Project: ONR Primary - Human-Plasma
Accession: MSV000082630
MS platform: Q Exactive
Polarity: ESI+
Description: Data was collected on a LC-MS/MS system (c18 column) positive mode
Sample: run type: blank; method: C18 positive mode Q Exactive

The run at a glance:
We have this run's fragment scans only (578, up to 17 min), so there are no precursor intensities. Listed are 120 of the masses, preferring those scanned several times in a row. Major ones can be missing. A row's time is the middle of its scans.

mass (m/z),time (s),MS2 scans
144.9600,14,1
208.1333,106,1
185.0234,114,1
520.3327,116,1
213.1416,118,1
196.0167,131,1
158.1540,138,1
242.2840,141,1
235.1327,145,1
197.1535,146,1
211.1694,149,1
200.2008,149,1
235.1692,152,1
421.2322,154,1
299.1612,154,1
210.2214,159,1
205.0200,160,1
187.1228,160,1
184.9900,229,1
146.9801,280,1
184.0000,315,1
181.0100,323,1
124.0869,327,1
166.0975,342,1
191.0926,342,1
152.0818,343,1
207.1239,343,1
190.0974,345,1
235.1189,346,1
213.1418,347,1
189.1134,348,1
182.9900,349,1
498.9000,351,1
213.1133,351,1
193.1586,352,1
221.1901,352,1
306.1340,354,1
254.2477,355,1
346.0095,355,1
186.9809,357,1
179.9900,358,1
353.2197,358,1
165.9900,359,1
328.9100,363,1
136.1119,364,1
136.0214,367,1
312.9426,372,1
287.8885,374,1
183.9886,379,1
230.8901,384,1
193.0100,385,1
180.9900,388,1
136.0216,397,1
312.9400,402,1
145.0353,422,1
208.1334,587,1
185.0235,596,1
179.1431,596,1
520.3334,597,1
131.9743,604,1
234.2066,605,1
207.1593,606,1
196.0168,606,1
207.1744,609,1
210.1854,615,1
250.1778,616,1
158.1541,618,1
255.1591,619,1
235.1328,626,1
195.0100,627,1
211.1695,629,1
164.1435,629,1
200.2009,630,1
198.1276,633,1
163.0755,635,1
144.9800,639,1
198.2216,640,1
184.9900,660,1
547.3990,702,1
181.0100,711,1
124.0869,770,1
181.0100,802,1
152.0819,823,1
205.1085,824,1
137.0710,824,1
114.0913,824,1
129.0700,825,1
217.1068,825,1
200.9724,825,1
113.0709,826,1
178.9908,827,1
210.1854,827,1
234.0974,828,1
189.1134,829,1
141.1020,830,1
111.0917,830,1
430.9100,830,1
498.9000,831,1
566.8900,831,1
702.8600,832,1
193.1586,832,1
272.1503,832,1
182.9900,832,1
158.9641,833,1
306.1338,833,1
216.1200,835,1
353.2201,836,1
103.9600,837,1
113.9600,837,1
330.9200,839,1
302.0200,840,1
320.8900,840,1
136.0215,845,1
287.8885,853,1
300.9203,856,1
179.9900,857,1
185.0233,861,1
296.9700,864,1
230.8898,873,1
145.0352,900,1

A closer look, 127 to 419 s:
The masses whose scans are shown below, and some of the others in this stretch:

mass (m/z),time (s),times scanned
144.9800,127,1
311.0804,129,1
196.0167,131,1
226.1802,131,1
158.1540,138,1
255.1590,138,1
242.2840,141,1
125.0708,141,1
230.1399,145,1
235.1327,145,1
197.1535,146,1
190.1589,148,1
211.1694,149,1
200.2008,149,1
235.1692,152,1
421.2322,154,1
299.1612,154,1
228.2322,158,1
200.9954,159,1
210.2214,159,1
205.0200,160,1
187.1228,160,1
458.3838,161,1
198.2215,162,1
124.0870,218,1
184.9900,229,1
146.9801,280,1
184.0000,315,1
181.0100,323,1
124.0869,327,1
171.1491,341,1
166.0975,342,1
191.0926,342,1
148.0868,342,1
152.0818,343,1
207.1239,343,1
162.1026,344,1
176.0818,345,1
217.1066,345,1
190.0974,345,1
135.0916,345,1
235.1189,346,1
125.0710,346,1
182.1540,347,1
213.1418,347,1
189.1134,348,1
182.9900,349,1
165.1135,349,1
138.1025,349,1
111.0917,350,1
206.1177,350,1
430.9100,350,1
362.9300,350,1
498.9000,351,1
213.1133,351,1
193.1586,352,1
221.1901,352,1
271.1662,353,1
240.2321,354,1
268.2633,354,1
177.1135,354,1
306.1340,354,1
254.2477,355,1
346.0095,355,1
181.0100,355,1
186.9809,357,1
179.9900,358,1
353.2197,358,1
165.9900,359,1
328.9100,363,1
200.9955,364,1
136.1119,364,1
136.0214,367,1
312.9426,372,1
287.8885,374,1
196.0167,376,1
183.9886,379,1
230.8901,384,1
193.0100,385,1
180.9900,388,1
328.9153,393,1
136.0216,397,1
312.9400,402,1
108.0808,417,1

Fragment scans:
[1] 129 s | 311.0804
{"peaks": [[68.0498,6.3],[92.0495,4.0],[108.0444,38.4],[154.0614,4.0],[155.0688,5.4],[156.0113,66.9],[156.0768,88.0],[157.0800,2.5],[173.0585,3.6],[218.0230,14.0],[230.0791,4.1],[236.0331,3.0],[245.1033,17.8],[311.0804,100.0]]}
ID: C12H14N4O4S, seen as [M+H]+. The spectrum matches Sulfadimethoxine, COc1cc(NS(=O)(=O)c2ccc(N)cc2)nc(OC)n1 (MSI level 2).
Fragment ions:
- 311.0804: C12H15N4O4S+ precursor
- 245.1033: C12H13N4O2+ (loss of H2O2S)
- 218.0230: C6H8N3O4S+ (*S(=O)(=O)Nc1cc(OC)nc(OC)n1)
- 156.0768: C6H10N3O2+ (*Nc1cc(OC)nc(OC)n1)
- 156.0113: C6H6NO2S+ (*S(=O)(=O)c1ccc(N)cc1)
- 154.0614: C6H8N3O2+ (*Nc1cc(OC)nc(OC)n1)
- 108.0444: C6H6NO+
- 92.0495: C6H6N+ (*c1ccc(N)cc1)

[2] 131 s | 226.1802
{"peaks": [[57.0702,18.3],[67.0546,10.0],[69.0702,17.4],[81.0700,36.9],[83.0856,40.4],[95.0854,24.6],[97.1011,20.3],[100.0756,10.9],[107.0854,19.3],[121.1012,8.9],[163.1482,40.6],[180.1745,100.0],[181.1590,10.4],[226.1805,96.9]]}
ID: The ion is C13H24NO2+. Confidence 1.00.
Fragment ions:
- 226.1805: C13H24NO2+ precursor
- 181.1590: C12H21O+ (loss of CH3NO)
- 180.1745: C12H22N+ (loss of CH2O2)
- 163.1482: C12H19+ (loss of CH5NO2)
- 121.1012: C9H13+
- 107.0854: C8H11+
- 100.0756: C5H10NO+
- 97.1011: C7H13+
- 95.0854: C7H11+
- 83.0856: C6H11+
- 81.0700: C6H9+
- 69.0702: C5H9+
- 67.0546: C5H7+
- 57.0702: C4H9+

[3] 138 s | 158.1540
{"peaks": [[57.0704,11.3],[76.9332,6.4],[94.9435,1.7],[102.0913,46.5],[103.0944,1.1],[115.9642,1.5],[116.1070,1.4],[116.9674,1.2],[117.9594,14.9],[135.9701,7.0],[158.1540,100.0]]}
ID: C9H20NO+; most likely C9H19NO as [M+H]+. No structure assigned. Confidence 0.91.
Fragment ions:
- 158.1540: C9H20NO+ precursor
- 102.0913: C5H12NO+ (loss of C4H8)
- 57.0704: C4H9+

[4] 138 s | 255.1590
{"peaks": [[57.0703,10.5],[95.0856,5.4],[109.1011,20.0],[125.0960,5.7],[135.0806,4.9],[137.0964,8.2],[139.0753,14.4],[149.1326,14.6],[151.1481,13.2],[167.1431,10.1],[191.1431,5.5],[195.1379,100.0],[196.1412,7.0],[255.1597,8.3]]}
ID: C14H23O4+; most likely C14H22O4 as [M+H]+. No structure assigned. Confidence 0.91.
Fragment ions:
- 255.1597: C14H23O4+ precursor
- 195.1379: C12H19O2+ (loss of C2H4O2)
- 191.1431: C13H19O+ (loss of CH2O2 + H2O)
- 167.1431: C11H19O+ (loss of C3H4O3)
- 151.1481: C11H19+
- 149.1326: C11H17+
- 139.0753: C8H11O2+
- 137.0964: C9H13O+
- 135.0806: C9H11O+
- 125.0960: C8H13O+
- 109.1011: C8H13+
- 95.0856: C7H11+
- 57.0703: C4H9+

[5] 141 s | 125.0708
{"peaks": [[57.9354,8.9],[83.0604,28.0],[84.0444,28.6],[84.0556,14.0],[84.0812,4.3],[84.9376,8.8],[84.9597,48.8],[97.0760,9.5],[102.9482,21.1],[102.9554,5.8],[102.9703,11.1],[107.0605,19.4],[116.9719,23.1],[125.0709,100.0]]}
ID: Tentative composition C6H9N2O+.

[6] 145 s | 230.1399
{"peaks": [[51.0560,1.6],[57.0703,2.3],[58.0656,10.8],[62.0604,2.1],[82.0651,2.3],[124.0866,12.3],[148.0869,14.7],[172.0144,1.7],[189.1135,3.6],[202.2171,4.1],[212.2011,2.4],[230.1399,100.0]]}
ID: Tentative composition C12H16N5+. Confidence 0.56.
Fragment ions:
- 230.1399: C12H16N5+ precursor
- 189.1135: C10H13N4+ (loss of C2H3N)
- 148.0869: C8H10N3+ (loss of C4H6N2)
- 124.0866: C6H10N3+
- 82.0651: C5H8N+
- 58.0656: C3H8N+
- 57.0703: C4H9+

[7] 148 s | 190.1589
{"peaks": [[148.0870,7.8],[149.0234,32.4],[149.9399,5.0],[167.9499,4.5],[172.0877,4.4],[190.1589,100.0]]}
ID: Tentative composition C13H20N+. This ion alone may not settle the call.

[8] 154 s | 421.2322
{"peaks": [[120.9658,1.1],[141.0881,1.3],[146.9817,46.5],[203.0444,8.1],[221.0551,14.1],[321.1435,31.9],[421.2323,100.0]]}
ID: C18H39NaO7P+; most likely C18H39O7P as [M+Na]+. No structure assigned. Confidence 1.00.
Fragment ions:
- 421.2323: C18H39NaO7P+ precursor
- 321.1435: C12H27NaO6P+
- 221.0551: C6H15NaO5P+
- 203.0444: C6H13NaO4P+
- 146.9817: C2H5NaO4P+

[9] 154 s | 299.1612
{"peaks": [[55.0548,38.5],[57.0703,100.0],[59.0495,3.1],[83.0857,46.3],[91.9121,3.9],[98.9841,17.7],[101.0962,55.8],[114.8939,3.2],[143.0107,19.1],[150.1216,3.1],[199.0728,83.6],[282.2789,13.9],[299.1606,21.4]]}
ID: Bis(2-butoxyethyl) hydrogen phosphate, C12H27O6P, [M+H]+, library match (level 2). SMILES CCCCOCCOP(=O)(O)OCCOCCCC.
Fragment ions:
- 299.1606: C12H28O6P+ precursor
- 199.0728: C6H16O5P+ (*OP(=O)(O)OCCOCCCC)
- 143.0107: C2H8O5P+
- 101.0962: C6H13O+ (*CCOCCCC)
- 98.9841: H4O4P+
- 83.0857: C6H11+
- 59.0495: C3H7O+
- 57.0703: C4H9+ (*CCCC)
- 55.0548: C4H7+

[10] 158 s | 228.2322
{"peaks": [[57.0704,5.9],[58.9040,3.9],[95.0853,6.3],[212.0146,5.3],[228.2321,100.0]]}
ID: The ion is C14H30NO+. Confidence 1.00.
Fragment ions:
- 228.2321: C14H30NO+ precursor
- 95.0853: C7H11+
- 57.0704: C4H9+

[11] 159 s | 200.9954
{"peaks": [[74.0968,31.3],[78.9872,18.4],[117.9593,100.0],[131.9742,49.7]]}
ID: Reads as inorganic or metal-containing ion. Confidence 0.65.

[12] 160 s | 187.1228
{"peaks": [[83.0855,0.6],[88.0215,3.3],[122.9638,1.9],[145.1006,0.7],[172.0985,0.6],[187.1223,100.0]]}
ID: No formula scored well. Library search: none.

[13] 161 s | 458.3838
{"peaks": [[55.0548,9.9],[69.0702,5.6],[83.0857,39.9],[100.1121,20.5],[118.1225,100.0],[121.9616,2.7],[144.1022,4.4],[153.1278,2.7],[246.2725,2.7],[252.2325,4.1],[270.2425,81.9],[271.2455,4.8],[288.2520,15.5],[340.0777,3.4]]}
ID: The ion is C26H52NO5+. Confidence 1.00.
Fragment ions:
- 288.2520: C16H34NO3+
- 270.2425: C16H32NO2+
- 252.2325: C16H30NO+
- 144.1022: C7H14NO2+
- 118.1225: C6H16NO+
- 100.1121: C6H14N+
- 83.0857: C6H11+
- 69.0702: C5H9+
- 55.0548: C4H7+

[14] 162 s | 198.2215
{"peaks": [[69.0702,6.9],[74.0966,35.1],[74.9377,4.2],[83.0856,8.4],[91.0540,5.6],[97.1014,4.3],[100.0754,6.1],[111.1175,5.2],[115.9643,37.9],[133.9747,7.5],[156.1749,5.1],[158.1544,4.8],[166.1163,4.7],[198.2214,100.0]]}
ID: Tentative composition C13H28N+.

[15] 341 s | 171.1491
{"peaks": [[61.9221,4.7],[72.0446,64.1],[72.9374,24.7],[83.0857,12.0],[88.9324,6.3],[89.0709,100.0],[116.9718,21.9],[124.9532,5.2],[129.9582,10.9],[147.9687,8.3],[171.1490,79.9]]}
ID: C9H19N2O+; most likely C9H18N2O as [M+H]+. No structure assigned. Confidence 0.97.
Possible structures for C9H18N2O [M+H]+ (probability):
- 3-Cyclohexyl-1,1-dimethylurea, CN(C)C(=O)NC1CCCCC1 (29%)
- none of these (71%)
Fragment ions:
- 171.1490: C9H19N2O+ precursor
- 89.0709: C3H9N2O+ (loss of C6H10)
- 83.0857: C6H11+ (loss of C3H8N2O)
- 72.0446: C3H6NO+ (loss of C6H13N)

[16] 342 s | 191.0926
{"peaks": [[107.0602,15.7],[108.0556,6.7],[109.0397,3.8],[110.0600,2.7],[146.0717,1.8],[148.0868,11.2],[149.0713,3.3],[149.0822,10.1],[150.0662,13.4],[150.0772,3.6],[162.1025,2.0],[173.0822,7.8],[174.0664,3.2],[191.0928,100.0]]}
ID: The ion is C9H11N4O+. Confidence 1.00.
Fragment ions:
- 191.0928: C9H11N4O+ precursor
- 174.0664: C9H8N3O+ (loss of NH3)
- 173.0822: C9H9N4+ (loss of H2O)
- 150.0662: C7H8N3O+ (loss of C2H3N)
- 149.0822: C7H9N4+ (loss of C2H2O)
- 149.0713: C8H9N2O+ (loss of CH2N2)
- 148.0868: C8H10N3+ (loss of HNCO)
- 146.0717: C8H8N3+ (loss of CH3NO)
- 110.0600: C6H8NO+ (loss of C3H3N3)
- 109.0397: C5H5N2O+ (loss of C4H6N2)
- 108.0556: C5H6N3+ (loss of C4H5NO)
- 107.0602: C6H7N2+ (loss of C3H4N2O)

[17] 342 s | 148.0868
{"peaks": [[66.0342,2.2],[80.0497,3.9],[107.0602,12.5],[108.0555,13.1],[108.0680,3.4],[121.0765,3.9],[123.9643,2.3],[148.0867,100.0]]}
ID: The ion is C8H10N3+. Possibly formed in the source. Confidence 1.00.
Fragment ions:
- 148.0867: C8H10N3+ precursor
- 121.0765: C7H9N2+ (loss of HCN)
- 108.0680: C6H8N2+•
- 108.0555: C5H6N3+ (loss of C3H4)
- 107.0602: C6H7N2+ (loss of C2H3N)
- 80.0497: C5H6N+ (loss of C3H4N2)
- 66.0342: C4H4N+ (loss of C4H6N2)

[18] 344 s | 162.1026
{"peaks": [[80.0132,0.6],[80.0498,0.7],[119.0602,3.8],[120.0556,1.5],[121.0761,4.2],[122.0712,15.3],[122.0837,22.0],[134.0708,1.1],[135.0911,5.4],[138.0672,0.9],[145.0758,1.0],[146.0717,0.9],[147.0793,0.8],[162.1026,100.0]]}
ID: The ion is C9H12N3+. Confidence 1.00.
Fragment ions:
- 162.1026: C9H12N3+ precursor
- 145.0758: C9H9N2+ (loss of NH3)
- 135.0911: C8H11N2+ (loss of HCN)
- 134.0708: C7H8N3+ (loss of C2H4)
- 122.0837: C7H10N2+•
- 122.0712: C6H8N3+ (loss of C3H4)
- 121.0761: C7H9N2+ (loss of C2H3N)
- 120.0556: C6H6N3+ (loss of C3H6)
- 119.0602: C7H7N2+ (loss of C2H5N)

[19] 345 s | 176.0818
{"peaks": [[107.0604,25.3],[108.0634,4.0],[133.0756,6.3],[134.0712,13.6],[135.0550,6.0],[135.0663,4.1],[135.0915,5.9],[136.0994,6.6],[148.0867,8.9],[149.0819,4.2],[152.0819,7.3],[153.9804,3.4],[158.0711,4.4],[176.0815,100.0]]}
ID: The ion is C9H10N3O+. Confidence 0.98.
Fragment ions:
- 176.0815: C9H10N3O+ precursor
- 158.0711: C9H8N3+ (loss of H2O)
- 148.0867: C8H10N3+ (loss of CO)
- 135.0550: C7H7N2O+ (loss of C2H3N)
- 134.0712: C7H8N3+ (loss of C2H2O)
- 133.0756: C8H9N2+ (loss of HNCO)
- 107.0604: C6H7N2+ (loss of C3H3NO)

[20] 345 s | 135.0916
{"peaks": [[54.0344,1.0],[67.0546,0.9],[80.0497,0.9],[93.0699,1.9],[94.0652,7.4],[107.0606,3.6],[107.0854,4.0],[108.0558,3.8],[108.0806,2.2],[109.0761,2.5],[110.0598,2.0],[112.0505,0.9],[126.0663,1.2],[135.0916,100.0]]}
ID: The ion is C8H11N2+. Confidence 1.00.
Fragment ions:
- 135.0916: C8H11N2+ precursor
- 109.0761: C6H9N2+ (loss of C2H2)
- 108.0806: C7H10N+ (loss of HCN)
- 107.0606: C6H7N2+ (loss of C2H4)
- 94.0652: C6H8N+ (loss of C2H3N)
- 93.0699: C7H9+ (loss of CH2N2)
- 80.0497: C5H6N+ (loss of C3H5N)
- 67.0546: C5H7+ (loss of C3H4N2)
- 54.0344: C3H4N+ (loss of C5H7N)

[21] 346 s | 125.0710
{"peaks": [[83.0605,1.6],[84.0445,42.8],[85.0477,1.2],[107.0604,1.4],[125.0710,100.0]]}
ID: The ion is C6H9N2O+. Confidence 1.00.
Fragment ions:
- 125.0710: C6H9N2O+ precursor
- 84.0445: C4H6NO+ (loss of C2H3N)

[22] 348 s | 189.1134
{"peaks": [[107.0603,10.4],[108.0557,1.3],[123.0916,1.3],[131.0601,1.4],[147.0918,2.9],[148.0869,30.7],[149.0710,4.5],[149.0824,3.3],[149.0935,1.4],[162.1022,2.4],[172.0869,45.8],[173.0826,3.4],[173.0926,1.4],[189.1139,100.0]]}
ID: The ion is C10H13N4+. Confidence 1.00.
Fragment ions:
- 189.1139: C10H13N4+ precursor
- 173.0826: C9H9N4+ (loss of CH4)
- 172.0869: C10H10N3+ (loss of NH3)
- 162.1022: C9H12N3+ (loss of HCN)
- 149.0824: C7H9N4+ (loss of C3H4)
- 148.0869: C8H10N3+ (loss of C2H3N)
- 147.0918: C9H11N2+ (loss of CH2N2)
- 107.0603: C6H7N2+ (loss of C4H6N2)

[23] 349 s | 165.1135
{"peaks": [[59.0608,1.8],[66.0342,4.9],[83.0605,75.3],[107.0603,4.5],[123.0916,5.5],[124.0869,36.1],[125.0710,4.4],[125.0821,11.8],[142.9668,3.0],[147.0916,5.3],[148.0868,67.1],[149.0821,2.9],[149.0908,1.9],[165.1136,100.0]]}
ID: The ion is C8H13N4+. Confidence 1.00.
Fragment ions:
- 165.1136: C8H13N4+ precursor
- 148.0868: C8H10N3+ (loss of NH3)
- 125.0821: C5H9N4+ (loss of C3H4)
- 124.0869: C6H10N3+ (loss of C2H3N)
- 123.0916: C7H11N2+ (loss of CH2N2)
- 107.0603: C6H7N2+ (loss of C2H6N2)
- 83.0605: C4H7N2+ (loss of C4H6N2)
- 66.0342: C4H4N+ (loss of C4H9N3)

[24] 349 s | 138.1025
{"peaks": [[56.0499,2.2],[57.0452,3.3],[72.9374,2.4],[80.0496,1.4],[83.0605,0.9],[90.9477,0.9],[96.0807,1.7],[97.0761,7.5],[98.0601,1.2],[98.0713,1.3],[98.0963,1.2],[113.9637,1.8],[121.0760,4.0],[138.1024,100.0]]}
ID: The ion is C7H12N3+. Confidence 1.00.
Fragment ions:
- 138.1024: C7H12N3+ precursor
- 121.0760: C7H9N2+ (loss of NH3)
- 98.0963: C6H12N+ (loss of CN2)
- 98.0713: C4H8N3+ (loss of C3H4)
- 97.0761: C5H9N2+ (loss of C2H3N)
- 96.0807: C6H10N+ (loss of CH2N2)
- 83.0605: C4H7N2+ (loss of C3H5N)
- 80.0496: C5H6N+ (loss of C2H6N2)
- 57.0452: C2H5N2+ (loss of C5H7N)
- 56.0499: C3H6N+ (loss of C4H6N2)

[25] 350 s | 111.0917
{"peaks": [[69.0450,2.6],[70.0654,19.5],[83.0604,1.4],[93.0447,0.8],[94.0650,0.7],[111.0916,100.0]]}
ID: The ion is C6H11N2+. Confidence 1.00.
Fragment ions:
- 111.0916: C6H11N2+ precursor
- 83.0604: C4H7N2+ (loss of C2H4)
- 70.0654: C4H8N+ (loss of C2H3N)
- 69.0450: C3H5N2+ (loss of C3H6)

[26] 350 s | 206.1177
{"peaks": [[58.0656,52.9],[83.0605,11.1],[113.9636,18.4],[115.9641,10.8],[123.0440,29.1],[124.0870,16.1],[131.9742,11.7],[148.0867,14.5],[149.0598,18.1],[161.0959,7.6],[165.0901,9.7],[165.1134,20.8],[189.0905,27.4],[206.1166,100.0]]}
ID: The ion is C12H16NO2+. Confidence 0.99.
Fragment ions:
- 206.1166: C12H16NO2+ precursor
- 189.0905: C12H13O2+ (loss of NH3)
- 165.0901: C10H13O2+ (loss of C2H3N)
- 161.0959: C11H13O+ (loss of CH3NO)
- 149.0598: C9H9O2+ (loss of C3H7N)
- 123.0440: C7H7O2+ (loss of C5H9N)
- 58.0656: C3H8N+

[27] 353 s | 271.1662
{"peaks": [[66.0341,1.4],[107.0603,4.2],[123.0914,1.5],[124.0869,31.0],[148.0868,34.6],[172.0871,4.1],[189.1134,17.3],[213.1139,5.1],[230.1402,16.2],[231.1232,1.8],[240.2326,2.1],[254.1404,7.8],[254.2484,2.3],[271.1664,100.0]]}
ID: Tentative composition C14H19N6+. Confidence 0.58.
Fragment ions:
- 271.1664: C14H19N6+ precursor
- 254.1404: C14H16N5+ (loss of NH3)
- 230.1402: C12H16N5+ (loss of C2H3N)
- 213.1139: C12H13N4+ (loss of C2H6N2)
- 189.1134: C10H13N4+ (loss of C4H6N2)
- 172.0871: C10H10N3+ (loss of C4H9N3)
- 148.0868: C8H10N3+
- 124.0869: C6H10N3+
- 123.0914: C7H11N2+
- 107.0603: C6H7N2+

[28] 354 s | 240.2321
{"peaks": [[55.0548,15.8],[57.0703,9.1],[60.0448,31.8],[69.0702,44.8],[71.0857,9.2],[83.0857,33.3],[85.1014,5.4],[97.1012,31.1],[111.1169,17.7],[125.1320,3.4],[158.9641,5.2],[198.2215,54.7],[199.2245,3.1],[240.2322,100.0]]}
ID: The ion is C15H30NO+. Confidence 1.00.
Fragment ions:
- 240.2322: C15H30NO+ precursor
- 198.2215: C13H28N+ (loss of C2H2O)
- 125.1320: C9H17+
- 111.1169: C8H15+
- 97.1012: C7H13+
- 85.1014: C6H13+
- 83.0857: C6H11+
- 71.0857: C5H11+
- 69.0702: C5H9+
- 60.0448: C2H6NO+
- 57.0703: C4H9+
- 55.0548: C4H7+

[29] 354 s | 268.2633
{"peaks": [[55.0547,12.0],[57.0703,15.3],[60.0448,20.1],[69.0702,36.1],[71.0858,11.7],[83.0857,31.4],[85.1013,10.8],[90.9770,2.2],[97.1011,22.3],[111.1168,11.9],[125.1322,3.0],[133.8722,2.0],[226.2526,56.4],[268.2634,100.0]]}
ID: The ion is C17H34NO+. Confidence 1.00.
Fragment ions:
- 268.2634: C17H34NO+ precursor
- 226.2526: C15H32N+ (loss of C2H2O)
- 125.1322: C9H17+
- 111.1168: C8H15+
- 97.1011: C7H13+
- 85.1013: C6H13+
- 83.0857: C6H11+
- 71.0858: C5H11+
- 69.0702: C5H9+
- 60.0448: C2H6NO+
- 57.0703: C4H9+
- 55.0547: C4H7+

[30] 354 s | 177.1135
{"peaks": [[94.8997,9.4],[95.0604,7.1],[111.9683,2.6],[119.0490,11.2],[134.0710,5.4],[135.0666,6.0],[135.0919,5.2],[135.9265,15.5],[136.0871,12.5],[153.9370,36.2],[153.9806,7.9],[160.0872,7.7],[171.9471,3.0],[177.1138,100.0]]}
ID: Tentative composition C9H13N4+. This scan alone may not settle the call.

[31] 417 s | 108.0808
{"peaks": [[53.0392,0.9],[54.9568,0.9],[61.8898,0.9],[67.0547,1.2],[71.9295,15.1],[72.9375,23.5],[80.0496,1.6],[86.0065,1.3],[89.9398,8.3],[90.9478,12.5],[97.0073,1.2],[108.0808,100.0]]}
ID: Tentative composition C7H10N+.

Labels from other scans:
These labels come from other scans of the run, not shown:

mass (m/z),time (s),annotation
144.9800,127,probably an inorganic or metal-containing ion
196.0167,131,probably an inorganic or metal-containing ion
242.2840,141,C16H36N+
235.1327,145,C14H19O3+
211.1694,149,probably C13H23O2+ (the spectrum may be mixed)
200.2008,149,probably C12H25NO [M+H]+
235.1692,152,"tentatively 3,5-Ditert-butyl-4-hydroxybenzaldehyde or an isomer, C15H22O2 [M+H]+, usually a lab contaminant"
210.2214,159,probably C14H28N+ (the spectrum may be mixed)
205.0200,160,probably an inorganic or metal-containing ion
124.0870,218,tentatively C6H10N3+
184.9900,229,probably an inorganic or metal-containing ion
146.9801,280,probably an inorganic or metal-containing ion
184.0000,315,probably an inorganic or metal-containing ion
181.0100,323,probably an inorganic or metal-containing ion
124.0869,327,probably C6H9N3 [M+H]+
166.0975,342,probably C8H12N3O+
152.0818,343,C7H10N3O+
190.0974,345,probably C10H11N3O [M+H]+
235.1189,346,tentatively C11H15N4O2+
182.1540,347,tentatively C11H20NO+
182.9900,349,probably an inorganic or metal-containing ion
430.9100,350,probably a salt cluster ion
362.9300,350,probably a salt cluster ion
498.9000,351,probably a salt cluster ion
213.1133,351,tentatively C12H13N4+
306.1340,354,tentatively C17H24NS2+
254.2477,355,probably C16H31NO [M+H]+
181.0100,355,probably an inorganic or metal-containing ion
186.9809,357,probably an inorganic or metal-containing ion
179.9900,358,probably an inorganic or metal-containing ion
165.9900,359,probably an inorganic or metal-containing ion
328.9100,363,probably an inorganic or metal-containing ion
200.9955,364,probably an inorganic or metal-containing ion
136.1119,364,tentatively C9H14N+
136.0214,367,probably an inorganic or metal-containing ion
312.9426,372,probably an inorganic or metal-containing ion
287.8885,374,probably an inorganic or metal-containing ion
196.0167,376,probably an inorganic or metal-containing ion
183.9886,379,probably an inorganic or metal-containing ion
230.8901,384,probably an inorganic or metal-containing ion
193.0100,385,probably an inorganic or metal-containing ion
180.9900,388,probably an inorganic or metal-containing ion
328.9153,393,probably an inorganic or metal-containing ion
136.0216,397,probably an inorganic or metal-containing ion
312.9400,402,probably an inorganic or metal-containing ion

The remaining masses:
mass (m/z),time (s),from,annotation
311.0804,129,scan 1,"putatively Sulfadimethoxine, C12H14N4O4S [M+H]+, often an added standard"
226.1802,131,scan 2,C13H24NO2+
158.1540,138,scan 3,probably C9H19NO [M+H]+
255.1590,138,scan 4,probably C14H22O4 [M+H]+
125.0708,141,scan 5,tentatively C6H9N2O+
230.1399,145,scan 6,tentatively C12H16N5+
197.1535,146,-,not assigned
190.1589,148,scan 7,tentatively C13H20N+
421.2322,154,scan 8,probably C18H39O7P [M+Na]+
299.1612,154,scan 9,"putatively Bis(2-butoxyethyl) hydrogen phosphate, C12H27O6P [M+H]+, usually a lab contaminant"
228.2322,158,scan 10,C14H30NO+
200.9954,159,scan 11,probably an inorganic or metal-containing ion
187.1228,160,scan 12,not assigned
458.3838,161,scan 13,C26H52NO5+
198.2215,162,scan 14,tentatively C13H28N+
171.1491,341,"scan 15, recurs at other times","probably C9H18N2O [M+H]+ (perhaps background, or a peak's tail)"
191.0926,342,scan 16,C9H11N4O+
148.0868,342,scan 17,C8H10N3+
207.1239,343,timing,probably [M+NH4]+ of the molecule that gives 190.0974 (C10H11N3O)
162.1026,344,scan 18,C9H12N3+
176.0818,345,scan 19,C9H10N3O+
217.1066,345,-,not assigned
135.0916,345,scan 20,C8H11N2+
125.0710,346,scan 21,C6H9N2O+
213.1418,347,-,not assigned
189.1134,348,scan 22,C10H13N4+
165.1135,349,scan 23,C8H13N4+
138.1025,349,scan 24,C7H12N3+
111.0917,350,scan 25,C6H11N2+
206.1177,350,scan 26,C12H16NO2+
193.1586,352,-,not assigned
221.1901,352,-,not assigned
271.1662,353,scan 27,tentatively C14H19N6+
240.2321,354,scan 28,C15H30NO+
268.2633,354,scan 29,C17H34NO+
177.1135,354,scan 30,tentatively C9H13N4+
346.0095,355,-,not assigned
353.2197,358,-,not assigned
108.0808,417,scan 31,tentatively C7H10N+

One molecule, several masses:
- At 345 s, 2 masses probably come from one molecule, C10H11N3O: 190.0974 [M+H]+ and 207.1239 [M+NH4]+.